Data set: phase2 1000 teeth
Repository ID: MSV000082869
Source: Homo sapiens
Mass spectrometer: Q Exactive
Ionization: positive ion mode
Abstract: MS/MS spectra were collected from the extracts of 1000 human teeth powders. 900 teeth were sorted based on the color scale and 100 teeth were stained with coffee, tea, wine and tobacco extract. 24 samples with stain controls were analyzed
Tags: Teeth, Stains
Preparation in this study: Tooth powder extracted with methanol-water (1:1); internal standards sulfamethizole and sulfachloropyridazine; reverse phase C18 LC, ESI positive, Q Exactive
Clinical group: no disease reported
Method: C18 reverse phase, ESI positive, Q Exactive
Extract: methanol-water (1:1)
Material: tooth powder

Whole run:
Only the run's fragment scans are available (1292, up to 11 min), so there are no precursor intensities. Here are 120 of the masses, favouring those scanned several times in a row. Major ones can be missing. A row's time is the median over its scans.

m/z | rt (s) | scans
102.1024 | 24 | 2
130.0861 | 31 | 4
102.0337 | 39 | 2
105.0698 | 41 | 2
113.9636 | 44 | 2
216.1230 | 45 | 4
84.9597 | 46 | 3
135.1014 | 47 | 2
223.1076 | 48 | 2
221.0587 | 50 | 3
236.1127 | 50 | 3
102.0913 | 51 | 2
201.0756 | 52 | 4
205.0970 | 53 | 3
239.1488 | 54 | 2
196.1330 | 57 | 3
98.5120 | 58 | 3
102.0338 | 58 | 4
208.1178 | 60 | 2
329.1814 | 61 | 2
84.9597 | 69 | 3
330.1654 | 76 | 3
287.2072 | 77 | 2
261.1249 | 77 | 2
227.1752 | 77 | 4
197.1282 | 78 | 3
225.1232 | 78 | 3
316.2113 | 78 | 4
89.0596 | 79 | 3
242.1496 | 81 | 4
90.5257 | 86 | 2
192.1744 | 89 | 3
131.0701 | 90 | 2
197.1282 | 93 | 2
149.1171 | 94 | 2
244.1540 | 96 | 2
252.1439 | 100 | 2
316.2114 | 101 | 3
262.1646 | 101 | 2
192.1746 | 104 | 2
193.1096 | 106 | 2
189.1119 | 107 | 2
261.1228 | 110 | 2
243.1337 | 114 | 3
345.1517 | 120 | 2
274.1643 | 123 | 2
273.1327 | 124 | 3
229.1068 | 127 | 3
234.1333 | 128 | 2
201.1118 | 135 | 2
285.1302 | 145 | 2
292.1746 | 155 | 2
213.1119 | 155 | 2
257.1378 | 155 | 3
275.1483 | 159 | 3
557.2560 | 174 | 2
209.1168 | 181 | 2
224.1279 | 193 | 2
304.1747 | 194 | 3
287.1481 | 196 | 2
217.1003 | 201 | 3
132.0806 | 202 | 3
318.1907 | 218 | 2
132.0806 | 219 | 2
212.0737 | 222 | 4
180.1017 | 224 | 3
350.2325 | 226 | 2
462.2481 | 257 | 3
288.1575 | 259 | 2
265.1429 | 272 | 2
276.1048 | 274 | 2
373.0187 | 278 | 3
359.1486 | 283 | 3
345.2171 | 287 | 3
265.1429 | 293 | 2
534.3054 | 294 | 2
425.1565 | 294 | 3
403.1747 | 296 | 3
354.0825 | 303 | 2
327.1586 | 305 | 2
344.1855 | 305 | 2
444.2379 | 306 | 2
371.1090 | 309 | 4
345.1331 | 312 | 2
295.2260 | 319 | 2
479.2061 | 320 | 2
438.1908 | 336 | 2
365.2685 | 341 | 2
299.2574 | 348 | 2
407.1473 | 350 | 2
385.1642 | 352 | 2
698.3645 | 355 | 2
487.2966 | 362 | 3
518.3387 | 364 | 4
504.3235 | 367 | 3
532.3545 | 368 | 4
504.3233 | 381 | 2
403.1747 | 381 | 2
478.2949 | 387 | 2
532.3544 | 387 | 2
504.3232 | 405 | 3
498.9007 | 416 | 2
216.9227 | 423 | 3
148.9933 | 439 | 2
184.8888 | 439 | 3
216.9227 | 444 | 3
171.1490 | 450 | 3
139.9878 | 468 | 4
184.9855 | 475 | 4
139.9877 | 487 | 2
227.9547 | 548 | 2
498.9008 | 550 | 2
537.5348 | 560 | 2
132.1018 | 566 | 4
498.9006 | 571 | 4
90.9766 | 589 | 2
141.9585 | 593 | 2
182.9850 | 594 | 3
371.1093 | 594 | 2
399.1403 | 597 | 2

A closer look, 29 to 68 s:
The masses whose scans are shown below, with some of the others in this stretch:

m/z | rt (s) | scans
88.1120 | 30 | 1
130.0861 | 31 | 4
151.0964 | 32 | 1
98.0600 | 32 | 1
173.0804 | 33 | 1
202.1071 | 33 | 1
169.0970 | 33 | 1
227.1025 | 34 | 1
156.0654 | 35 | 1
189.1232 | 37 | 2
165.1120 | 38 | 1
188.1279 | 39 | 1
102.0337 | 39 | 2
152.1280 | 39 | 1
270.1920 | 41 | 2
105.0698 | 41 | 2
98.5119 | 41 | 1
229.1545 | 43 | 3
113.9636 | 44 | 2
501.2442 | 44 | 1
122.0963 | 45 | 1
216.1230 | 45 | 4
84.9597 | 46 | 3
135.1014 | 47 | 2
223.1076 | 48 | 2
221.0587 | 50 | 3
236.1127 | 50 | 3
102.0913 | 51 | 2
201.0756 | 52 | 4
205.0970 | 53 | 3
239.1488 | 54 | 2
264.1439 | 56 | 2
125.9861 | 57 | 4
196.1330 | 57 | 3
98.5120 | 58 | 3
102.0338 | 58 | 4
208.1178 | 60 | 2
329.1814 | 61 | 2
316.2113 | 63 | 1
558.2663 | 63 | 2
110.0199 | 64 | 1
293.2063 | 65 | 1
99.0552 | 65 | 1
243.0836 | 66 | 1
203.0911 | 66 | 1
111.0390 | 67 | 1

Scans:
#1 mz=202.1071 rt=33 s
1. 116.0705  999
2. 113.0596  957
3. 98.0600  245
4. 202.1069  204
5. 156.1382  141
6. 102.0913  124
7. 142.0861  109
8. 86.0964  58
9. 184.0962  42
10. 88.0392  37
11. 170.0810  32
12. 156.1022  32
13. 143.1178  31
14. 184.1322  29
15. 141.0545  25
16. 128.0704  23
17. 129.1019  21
Level 3: related to the [M+H]+ ion of 3-hydroxybutyroyl alanine, CC(O)CC(=O)NC(C)C(=O)O, with +C2H2 (+26.0157 Da). Formula C9H15NO4, [M+H]+. The link is tentative.
Fragment ions:
- 202.1069: C9H16NO4+ (precursor)
- 184.0962: C9H14NO3+ loss of H2O
- 170.0810: C8H12NO3+ loss of CH4O
- 142.0861: C7H12NO2+ loss of C2H4O2
- 116.0705: C5H10NO2+ loss of C4H6O2
- 113.0596: C6H9O2+ loss of C3H7NO2
- 98.0600: C5H8NO+
- 88.0392: C3H6NO2+

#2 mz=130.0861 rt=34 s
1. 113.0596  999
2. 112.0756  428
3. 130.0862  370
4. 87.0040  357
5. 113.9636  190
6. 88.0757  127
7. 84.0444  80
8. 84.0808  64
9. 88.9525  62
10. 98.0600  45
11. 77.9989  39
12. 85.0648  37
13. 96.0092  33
Ion formula C6H12NO2+; adduct and structure open. Confidence 0.99.
Fragment ions:
- 130.0862: C6H12NO2+ (precursor)
- 113.0596: C6H9O2+ loss of NH3
- 112.0756: C6H10NO+ loss of H2O
- 98.0600: C5H8NO+ loss of CH4O
- 88.0757: C4H10NO+ loss of C2H2O
- 84.0808: C5H10N+ loss of CH2O2
- 84.0444: C4H6NO+ loss of C2H6O

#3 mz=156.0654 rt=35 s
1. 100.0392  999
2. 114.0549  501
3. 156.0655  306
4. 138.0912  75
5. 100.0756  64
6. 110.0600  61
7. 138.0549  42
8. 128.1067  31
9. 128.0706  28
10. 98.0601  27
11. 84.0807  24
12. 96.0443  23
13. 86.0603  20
Ion formula C7H10NO3+; adduct and structure open. Confidence 0.98.
Fragment ions:
- 156.0655: C7H10NO3+ (precursor)
- 138.0549: C7H8NO2+ loss of H2O
- 114.0549: C5H8NO2+ loss of C2H2O
- 110.0600: C6H8NO+ loss of CH2O2
- 100.0756: C5H10NO+ loss of C2O2
- 100.0392: C4H6NO2+ loss of C3H4O
Possible structures for C7H9NO3 [M+H]+ (probability):
- 0.14 prop-2-ynyl 2-acetamidoacetate, C#CCOC(=O)CNC(C)=O
- 0.08 1-(2,5-dihydroxypyrrol-1-yl)propan-1-one, CCC(=O)n1c(O)ccc1O
- 0.05 1-(2-oxopropyl)pyrrolidine-2,5-dione, CC(=O)CN1C(=O)CCC1=O
- 0.73 none of these

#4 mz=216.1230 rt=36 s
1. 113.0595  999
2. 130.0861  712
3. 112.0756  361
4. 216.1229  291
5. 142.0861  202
Ion formula C10H18NO4+; adduct and structure open. Confidence 1.00. Class: Carboxylic acids and derivatives.
Fragment ions:
- 216.1229: C10H18NO4+ (precursor)
- 142.0861: C7H12NO2+ loss of C3H6O2
- 130.0861: C6H12NO2+ loss of C4H6O2
- 113.0595: C6H9O2+
- 112.0756: C6H10NO+

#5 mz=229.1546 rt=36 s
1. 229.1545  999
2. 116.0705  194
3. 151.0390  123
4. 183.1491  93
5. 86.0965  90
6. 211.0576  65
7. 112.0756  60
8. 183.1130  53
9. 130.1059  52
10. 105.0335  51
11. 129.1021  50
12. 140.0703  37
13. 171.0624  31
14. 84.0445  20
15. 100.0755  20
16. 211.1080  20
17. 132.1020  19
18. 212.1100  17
Ion C11H21N2O3+, likely [M+H]+ of C11H20N2O3; structure open. Confidence 0.96. Class: Carboxylic acids and derivatives.
Fragment ions:
- 229.1545: C11H21N2O3+ (precursor)
- 183.1491: C10H19N2O+ loss of CH2O2
- 183.1130: C9H15N2O2+ loss of C2H6O
- 140.0703: C7H10NO2+ loss of C4H11NO
- 132.1020: C6H14NO2+ loss of C5H7NO
- 129.1021: C6H13N2O+
- 116.0705: C5H10NO2+
- 112.0756: C6H10NO+
- 105.0335: C7H5O+
- 100.0755: C5H10NO+
- 86.0965: C5H12N+
- 84.0445: C4H6NO+

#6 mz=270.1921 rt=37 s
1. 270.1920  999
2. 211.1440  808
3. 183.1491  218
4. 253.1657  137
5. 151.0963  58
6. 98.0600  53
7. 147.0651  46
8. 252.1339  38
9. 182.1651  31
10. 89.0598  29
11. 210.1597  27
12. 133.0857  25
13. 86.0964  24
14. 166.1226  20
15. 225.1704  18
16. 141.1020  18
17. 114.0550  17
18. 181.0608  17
Ion C12H24N5O2+, likely [M+H]+ of C12H23N5O2; structure open. Confidence 0.99. Class: Carboxylic acids and derivatives.
Fragment ions:
- 270.1920: C12H24N5O2+ (precursor)
- 253.1657: C12H21N4O2+ loss of NH3
- 211.1440: C11H19N2O2+ loss of CH5N3
- 183.1491: C10H19N2O+ loss of C2H5N3O
- 98.0600: C5H8NO+
Possible structures for C12H23N5O2 [M+H]+ (probability):
- 0.45 cyclo(L-Leu-Arg), CC(C)CC1NC(=O)C(CCCNC(=N)N)NC1=O
- 0.07 CCC(C)C1NC(=O)C(CCCNC(=N)N)NC1=O (in silico)
- 0.48 none of these

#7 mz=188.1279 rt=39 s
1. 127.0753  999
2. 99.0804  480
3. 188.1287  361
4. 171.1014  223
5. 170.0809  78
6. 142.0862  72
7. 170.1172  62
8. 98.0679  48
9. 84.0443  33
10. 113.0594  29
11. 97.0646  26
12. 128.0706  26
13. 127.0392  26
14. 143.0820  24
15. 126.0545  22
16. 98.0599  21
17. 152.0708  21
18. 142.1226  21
Ion formula C9H18NO3+; adduct and structure open. Confidence 0.98.
Fragment ions:
- 188.1287: C9H18NO3+ (precursor)
- 171.1014: C9H15O3+ loss of NH3
- 170.1172: C9H16NO2+ loss of H2O
- 142.0862: C7H12NO2+ loss of C2H6O
- 127.0753: C7H11O2+ loss of C2H7NO
- 99.0804: C6H11O+ loss of C3H7NO2

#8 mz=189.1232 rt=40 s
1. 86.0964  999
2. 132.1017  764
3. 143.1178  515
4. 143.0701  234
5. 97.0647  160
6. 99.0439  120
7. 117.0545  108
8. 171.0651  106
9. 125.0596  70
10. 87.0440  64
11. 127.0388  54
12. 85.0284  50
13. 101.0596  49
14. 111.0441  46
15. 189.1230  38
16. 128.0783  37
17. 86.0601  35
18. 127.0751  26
Ion C8H17N2O3+, likely [M+H]+ of C8H16N2O3; structure open. Confidence 0.93. Class: Carboxylic acids and derivatives.
Fragment ions:
- 189.1230: C8H17N2O3+ (precursor)
- 143.1178: C7H15N2O+ loss of CH2O2
- 143.0701: C7H11O3+ loss of CH6N2
- 132.1017: C6H14NO2+ loss of C2H3NO
- 125.0596: C7H9O2+
- 117.0545: C5H9O3+ loss of C3H8N2
- 111.0441: C6H7O2+
- 101.0596: C5H9O2+ loss of C3H8N2O
- 99.0439: C5H7O2+ loss of C3H10N2O
- 97.0647: C6H9O+ loss of C2H8N2O2
- 87.0440: C4H7O2+
- 86.0964: C5H12N+
- 85.0284: C4H5O2+
Possible structures for C8H16N2O3 [M+H]+ (probability):
- 0.15 Gly-Ile, CCC(C)C(NC(=O)CN)C(=O)O
- 0.12 Gly-Leu, CC(C)CC(NC(=O)CN)C(=O)O
- 0.73 none of these

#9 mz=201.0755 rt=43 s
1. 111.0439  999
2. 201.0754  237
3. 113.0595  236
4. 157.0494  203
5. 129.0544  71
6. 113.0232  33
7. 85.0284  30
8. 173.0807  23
Ion formula C9H13O5+; adduct and structure open. Confidence 1.00.
Fragment ions:
- 201.0754: C9H13O5+ (precursor)
- 157.0494: C7H9O4+ loss of C2H4O
- 129.0544: C6H9O3+ loss of C3H4O2
- 113.0595: C6H9O2+ loss of C3H4O3
- 111.0439: C6H7O2+ loss of C3H6O3

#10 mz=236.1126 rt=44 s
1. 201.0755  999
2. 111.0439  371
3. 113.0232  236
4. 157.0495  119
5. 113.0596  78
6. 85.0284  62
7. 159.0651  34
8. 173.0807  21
Ion C9H18NO6+, likely [M+NH4]+ of C9H14O6; structure open. Confidence 0.99.
Fragment ions:
- 201.0755: C9H13O5+ loss of H2O + NH3
- 157.0495: C7H9O4+
- 113.0596: C6H9O2+
- 113.0232: C5H5O3+
- 111.0439: C6H7O2+
- 85.0284: C4H5O2+
Possible structures for C9H14O6 [M+NH4]+ (probability):
- 0.21 bis(2-hydroxyethyl) 2-methylidenebutanedioate, C=C(CC(=O)OCCO)C(=O)OCCO
- 0.08 3-[2-(2-hydroxyethoxy)ethoxycarbonyl]but-3-enoic acid, C=C(CC(=O)O)C(=O)OCCOCCO
- 0.71 none of these

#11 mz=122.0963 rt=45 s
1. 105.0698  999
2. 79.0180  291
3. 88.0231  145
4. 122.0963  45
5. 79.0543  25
Ion formula C8H12N+; adduct and structure open. Confidence 1.00. Class: Benzene and substituted derivatives.
Fragment ions:
- 122.0963: C8H12N+ (precursor)
- 105.0698: C8H9+ loss of NH3

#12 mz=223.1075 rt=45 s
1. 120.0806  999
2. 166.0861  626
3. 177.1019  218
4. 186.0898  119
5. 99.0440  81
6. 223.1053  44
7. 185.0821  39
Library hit: Glycyl-L-phenylalanine; C11H14N2O3; [M+H]+; NCC(=O)NC(Cc1ccccc1)C(=O)O.
Fragment ions:
- 223.1053: C11H15N2O3+ (precursor)
- 177.1019: C10H13N2O+ loss of CH2O2
- 166.0861: C9H12NO2+ loss of C2H3NO
- 120.0806: C8H10N+ phenylalanine immonium

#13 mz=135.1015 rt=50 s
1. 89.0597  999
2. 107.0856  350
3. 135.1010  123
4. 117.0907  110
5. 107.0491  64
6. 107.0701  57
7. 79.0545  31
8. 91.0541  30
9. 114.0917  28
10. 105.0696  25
Neutral losses: H2O to 117.0907, C2H6O to 89.0597. By mass alone: 117.0907 C6H13O2+, 107.0701 C4H11O3+, 89.0597 C4H9O2+.

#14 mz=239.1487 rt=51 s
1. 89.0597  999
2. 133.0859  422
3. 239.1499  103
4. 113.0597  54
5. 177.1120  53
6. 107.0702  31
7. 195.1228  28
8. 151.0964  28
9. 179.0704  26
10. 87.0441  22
Likely pentaethylene glycol, OCCOCCOCCOCCOCCO (C10H22O6, [M+H]+). Confidence 0.90. Class: Organooxygen compounds.
Fragment ions:
- 239.1499: C10H23O6+ (precursor)
- 177.1120: C8H17O4+ loss of C2H6O2
- 133.0859: C6H13O3+
- 113.0597: C6H9O2+
- 89.0597: C4H9O2+
Possible structures for C10H22O6 [M+H]+ (probability):
- 0.90 pentaethylene glycol, OCCOCCOCCOCCOCCO
- 0.10 none of these

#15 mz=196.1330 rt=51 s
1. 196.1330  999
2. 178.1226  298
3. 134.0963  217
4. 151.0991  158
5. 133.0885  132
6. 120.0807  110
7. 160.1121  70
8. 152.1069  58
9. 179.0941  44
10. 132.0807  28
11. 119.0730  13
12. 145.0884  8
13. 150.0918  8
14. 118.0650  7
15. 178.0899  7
Neutral formula C11H17NO2 ([M+H]+); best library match 2,2'-[(4-Methylphenyl)imino]diethanol, SMILES Cc1ccc(N(CCO)CCO)cc1.
Fragment ions:
- 196.1330: C11H18NO2+ (precursor)
- 178.1226: C11H16NO+ loss of H2O
- 160.1121: C11H14N+ loss of 2 H2O
- 152.1069: C9H14NO+ loss of C2H4O
- 151.0991: C9H13NO+•
- 150.0918: C9H12NO+ loss of C2H6O
- 134.0963: C9H12N+ loss of C2H6O2
- 132.0807: C9H10N+
- 120.0807: C8H10N+ loss of C3H8O2
- 118.0650: C8H8N+

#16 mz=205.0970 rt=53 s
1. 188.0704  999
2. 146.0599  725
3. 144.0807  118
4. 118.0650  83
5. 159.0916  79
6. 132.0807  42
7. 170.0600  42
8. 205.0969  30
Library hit: Tryptophan; C11H12N2O2; [M+H]+; NC(Cc1c[nH]c2ccccc12)C(=O)O. The isomer O=C(O)CNCc1c[nH]c2ccccc12 fits about as well. Compound class: Organoheterocyclic compounds > Indoles and derivatives.
Fragment ions:
- 205.0969: C11H13N2O2+ (precursor)
- 188.0704: C11H10NO2+ loss of NH3
- 170.0600: C11H8NO+ loss of H2O + NH3
- 159.0916: C10H11N2+ loss of CH2O2
- 146.0599: C9H8NO+ loss of C2H5NO
- 144.0807: C10H10N+ loss of CH3NO2
- 132.0807: C9H10N+ loss of C2H3NO2
- 118.0650: C8H8N+ loss of C3H5NO2

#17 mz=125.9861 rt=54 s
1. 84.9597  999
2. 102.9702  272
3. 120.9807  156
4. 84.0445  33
Reads as calcium adduct ion (CaC3H4NO2+). Confidence 0.65.

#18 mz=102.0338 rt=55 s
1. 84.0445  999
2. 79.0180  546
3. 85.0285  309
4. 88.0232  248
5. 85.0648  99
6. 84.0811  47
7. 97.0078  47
Unassigned.

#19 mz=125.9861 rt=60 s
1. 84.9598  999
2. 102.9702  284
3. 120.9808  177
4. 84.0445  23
Reads as calcium adduct ion (CaC3H4NO2+). Confidence 0.65.

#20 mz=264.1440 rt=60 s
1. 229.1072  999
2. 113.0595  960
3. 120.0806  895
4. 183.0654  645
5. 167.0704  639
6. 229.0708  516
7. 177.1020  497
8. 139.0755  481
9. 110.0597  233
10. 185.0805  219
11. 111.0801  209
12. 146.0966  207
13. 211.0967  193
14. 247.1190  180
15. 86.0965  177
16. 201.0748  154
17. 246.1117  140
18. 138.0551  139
Tentative composition C11H22NO6+. Confidence 0.51.
Fragment ions:
- 229.1072: C11H17O5+ loss of H2O + NH3
- 211.0967: C11H15O4+ loss of 2 H2O + NH3
- 201.0748: C9H13O5+
- 185.0805: C9H13O4+
- 183.0654: C9H11O4+
- 167.0704: C9H11O3+
- 146.0966: C10H12N+
- 139.0755: C8H11O2+
- 138.0551: C7H8NO2+
- 120.0806: C8H10N+
- 113.0595: C6H9O2+
- 111.0801: C7H11O+
- 110.0597: C6H8NO+
- 86.0965: C5H12N+

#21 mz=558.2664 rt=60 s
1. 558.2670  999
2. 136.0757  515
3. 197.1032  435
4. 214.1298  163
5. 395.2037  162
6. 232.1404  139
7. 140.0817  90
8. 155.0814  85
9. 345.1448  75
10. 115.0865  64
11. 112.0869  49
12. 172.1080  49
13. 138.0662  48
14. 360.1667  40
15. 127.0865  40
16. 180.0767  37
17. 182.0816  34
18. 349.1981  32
Ion C26H36N7O7+, likely [M+H]+ of C26H35N7O7; structure open. Confidence 1.00. Class: Polypeptides.
Fragment ions:
- 558.2670: C26H36N7O7+ (precursor)
- 395.2037: C17H27N6O5+
- 360.1667: C17H22N5O4+
- 349.1981: C16H25N6O3+
- 345.1448: C18H21N2O5+
- 232.1404: C8H18N5O3+
- 214.1298: C8H16N5O2+
- 197.1032: C8H13N4O2+
- 182.0816: C9H12NO3+
- 180.0767: C8H10N3O2+
- 172.1080: C7H14N3O2+
- 155.0814: C7H11N2O2+
- 140.0817: C6H10N3O+
- 138.0662: C6H8N3O+
- 136.0757: C8H10NO+
- 127.0865: C6H11N2O+
- 115.0865: C5H11N2O+
- 112.0869: C5H10N3+
Possible structures for C26H35N7O7 [M+H]+ (probability):
- 0.13 N=C(N)NCCCC(NC(=O)CN)C(=O)NC(Cc1ccc(O)cc1)C(=O)NC(Cc1ccc(O)cc1)C(=O)O (in silico)
- 0.87 none of these

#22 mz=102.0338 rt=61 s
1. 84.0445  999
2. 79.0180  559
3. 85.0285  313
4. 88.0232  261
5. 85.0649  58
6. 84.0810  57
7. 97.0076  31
Not annotated.

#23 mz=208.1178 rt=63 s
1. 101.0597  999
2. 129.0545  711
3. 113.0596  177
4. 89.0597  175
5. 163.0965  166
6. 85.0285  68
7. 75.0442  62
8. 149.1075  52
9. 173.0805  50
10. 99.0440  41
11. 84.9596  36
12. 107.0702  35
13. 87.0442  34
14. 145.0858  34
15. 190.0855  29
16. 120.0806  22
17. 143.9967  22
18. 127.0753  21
Ion formula C8H18NO5+; adduct and structure open. Confidence 1.00.
Fragment ions:
- 173.0805: C8H13O4+ loss of H2O + NH3
- 163.0965: C7H15O4+ loss of CH3NO
- 129.0545: C6H9O3+
- 113.0596: C6H9O2+
- 101.0597: C5H9O2+
- 99.0440: C5H7O2+
- 89.0597: C4H9O2+
- 85.0285: C4H5O2+
- 75.0442: C3H7O2+

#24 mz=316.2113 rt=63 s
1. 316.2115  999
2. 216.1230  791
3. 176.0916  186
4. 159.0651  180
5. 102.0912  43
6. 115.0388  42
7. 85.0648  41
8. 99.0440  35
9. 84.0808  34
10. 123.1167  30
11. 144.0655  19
[M+H]+ of C16H29NO5; best candidate, uncertain: COC(=O)CCC(=O)OCCN1C(C)(C)CC(O)CC1(C)C. Confidence 0.66.
Fragment ions:
- 316.2115: C16H30NO5+ (precursor)
- 216.1230: C10H18NO4+
- 176.0916: C7H14NO4+
- 159.0651: C7H11O4+
- 115.0388: C5H7O3+
- 102.0912: C5H12NO+
- 99.0440: C5H7O2+
- 85.0648: C5H9O+
- 84.0808: C5H10N+
Possible structures for C16H29NO5 [M+H]+ (probability):
- 0.66 COC(=O)CCC(=O)OCCN1C(C)(C)CC(O)CC1(C)C
- 0.06 C=C(CC(=O)OC)OOCCN1C(C)(C)CC(O)CC1(C)C
- 0.03 COC(=O)CCC(=O)OCCN1C(C)(C)CCC(O)C1(C)C
- 0.25 none of these

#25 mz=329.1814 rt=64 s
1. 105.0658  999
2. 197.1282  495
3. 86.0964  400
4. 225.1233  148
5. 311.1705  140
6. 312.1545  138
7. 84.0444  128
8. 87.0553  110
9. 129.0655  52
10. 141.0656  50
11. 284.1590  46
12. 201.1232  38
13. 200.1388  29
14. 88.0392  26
Ion C14H25N4O5+, likely [M+H]+ of C14H24N4O5; structure open. Confidence 0.93.
Fragment ions:
- 312.1545: C14H22N3O5+ loss of NH3
- 311.1705: C14H23N4O4+ loss of H2O
- 225.1233: C11H17N2O3+
- 197.1282: C10H17N2O2+
- 141.0656: C6H9N2O2+
- 129.0655: C5H9N2O2+
- 105.0658: C3H9N2O2+
- 87.0553: C3H7N2O+
- 86.0964: C5H12N+
- 84.0444: C4H6NO+
Possible structures for C14H24N4O5 [M+H]+ (probability):
- 0.19 CC(C)CC(NC(=O)C1CCC(=O)N1)C(=O)NC(CO)C(N)=O (in silico)
- 0.81 none of these

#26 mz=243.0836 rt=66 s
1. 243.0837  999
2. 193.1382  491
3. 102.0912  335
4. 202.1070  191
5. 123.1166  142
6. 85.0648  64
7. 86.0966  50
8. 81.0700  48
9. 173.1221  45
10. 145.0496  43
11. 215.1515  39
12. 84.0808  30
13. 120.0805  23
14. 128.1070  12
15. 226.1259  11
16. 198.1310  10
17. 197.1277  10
By mass alone: 145.0496 C6H9O4+, 85.0648 C5H9O+, 84.0808 C5H10N+, 81.0700 C6H9+.

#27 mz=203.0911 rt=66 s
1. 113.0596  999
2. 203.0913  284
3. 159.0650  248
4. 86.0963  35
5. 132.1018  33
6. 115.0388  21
Tentative composition C9H15O5+. Confidence 0.73.
Fragment ions:
- 203.0913: C9H15O5+ (precursor)
- 159.0650: C7H11O4+ loss of C2H4O
- 113.0596: C6H9O2+ loss of C3H6O3

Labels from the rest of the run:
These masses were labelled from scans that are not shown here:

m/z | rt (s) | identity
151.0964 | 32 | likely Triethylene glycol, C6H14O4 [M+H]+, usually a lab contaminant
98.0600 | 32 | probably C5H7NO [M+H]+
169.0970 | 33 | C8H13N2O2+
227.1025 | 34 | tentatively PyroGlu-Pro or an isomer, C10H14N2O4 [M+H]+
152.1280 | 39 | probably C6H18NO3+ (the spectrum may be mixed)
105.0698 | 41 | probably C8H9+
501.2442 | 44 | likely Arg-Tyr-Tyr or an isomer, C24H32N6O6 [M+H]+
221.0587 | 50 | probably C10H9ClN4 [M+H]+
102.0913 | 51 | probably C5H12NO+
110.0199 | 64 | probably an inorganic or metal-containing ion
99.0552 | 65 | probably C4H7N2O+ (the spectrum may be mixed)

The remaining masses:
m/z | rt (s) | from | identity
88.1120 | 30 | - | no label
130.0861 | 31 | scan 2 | C6H12NO2+
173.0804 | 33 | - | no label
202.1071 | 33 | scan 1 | probably C9H15NO4 [M+H]+
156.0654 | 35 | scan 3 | C7H10NO3+
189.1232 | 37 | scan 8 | probably C8H16N2O3 [M+H]+
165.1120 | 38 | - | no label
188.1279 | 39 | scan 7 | C9H18NO3+
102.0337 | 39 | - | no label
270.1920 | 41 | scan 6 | probably C12H23N5O2 [M+H]+
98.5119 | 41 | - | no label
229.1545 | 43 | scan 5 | probably C11H20N2O3 [M+H]+
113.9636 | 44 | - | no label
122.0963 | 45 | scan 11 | C8H12N+
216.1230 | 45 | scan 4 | C10H18NO4+
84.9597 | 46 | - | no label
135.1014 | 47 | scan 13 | no label
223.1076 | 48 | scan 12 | putatively Glycyl-L-phenylalanine, C11H14N2O3 [M+H]+
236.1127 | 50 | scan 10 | probably C9H14O6 [M+NH4]+
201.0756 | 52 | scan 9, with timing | probably [M+H-H2O]+ of the molecule that gives 236.1127 (C9H14O6)
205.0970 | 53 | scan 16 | putatively Tryptophan or an isomer, C11H12N2O2 [M+H]+
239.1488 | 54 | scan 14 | likely pentaethylene glycol, C10H22O6 [M+H]+, usually a lab contaminant
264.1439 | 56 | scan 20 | tentatively C11H22NO6+
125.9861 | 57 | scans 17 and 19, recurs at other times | probably a calcium adduct ion (perhaps background, or a peak's tail)
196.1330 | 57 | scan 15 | putatively 2,2'-[(4-Methylphenyl)imino]diethanol, C11H17NO2 [M+H]+, usually a lab contaminant
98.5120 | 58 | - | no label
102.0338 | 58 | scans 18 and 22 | no label
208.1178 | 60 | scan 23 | C8H18NO5+
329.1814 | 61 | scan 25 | probably C14H24N4O5 [M+H]+
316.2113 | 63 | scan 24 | tentatively COC(=O)CCC(=O)OCCN1C(C)(C)CC(O)CC1(C)C, C16H29NO5 [M+H]+, usually a lab contaminant
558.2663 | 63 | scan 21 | probably C26H35N7O7 [M+H]+
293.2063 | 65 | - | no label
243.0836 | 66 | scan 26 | no label
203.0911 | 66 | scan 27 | tentatively C9H15O5+
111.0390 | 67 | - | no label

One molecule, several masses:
- At 50 s, 2 masses probably come from one molecule, C9H14O6: 236.1127 [M+NH4]+ and 201.0756 [M+H-H2O]+.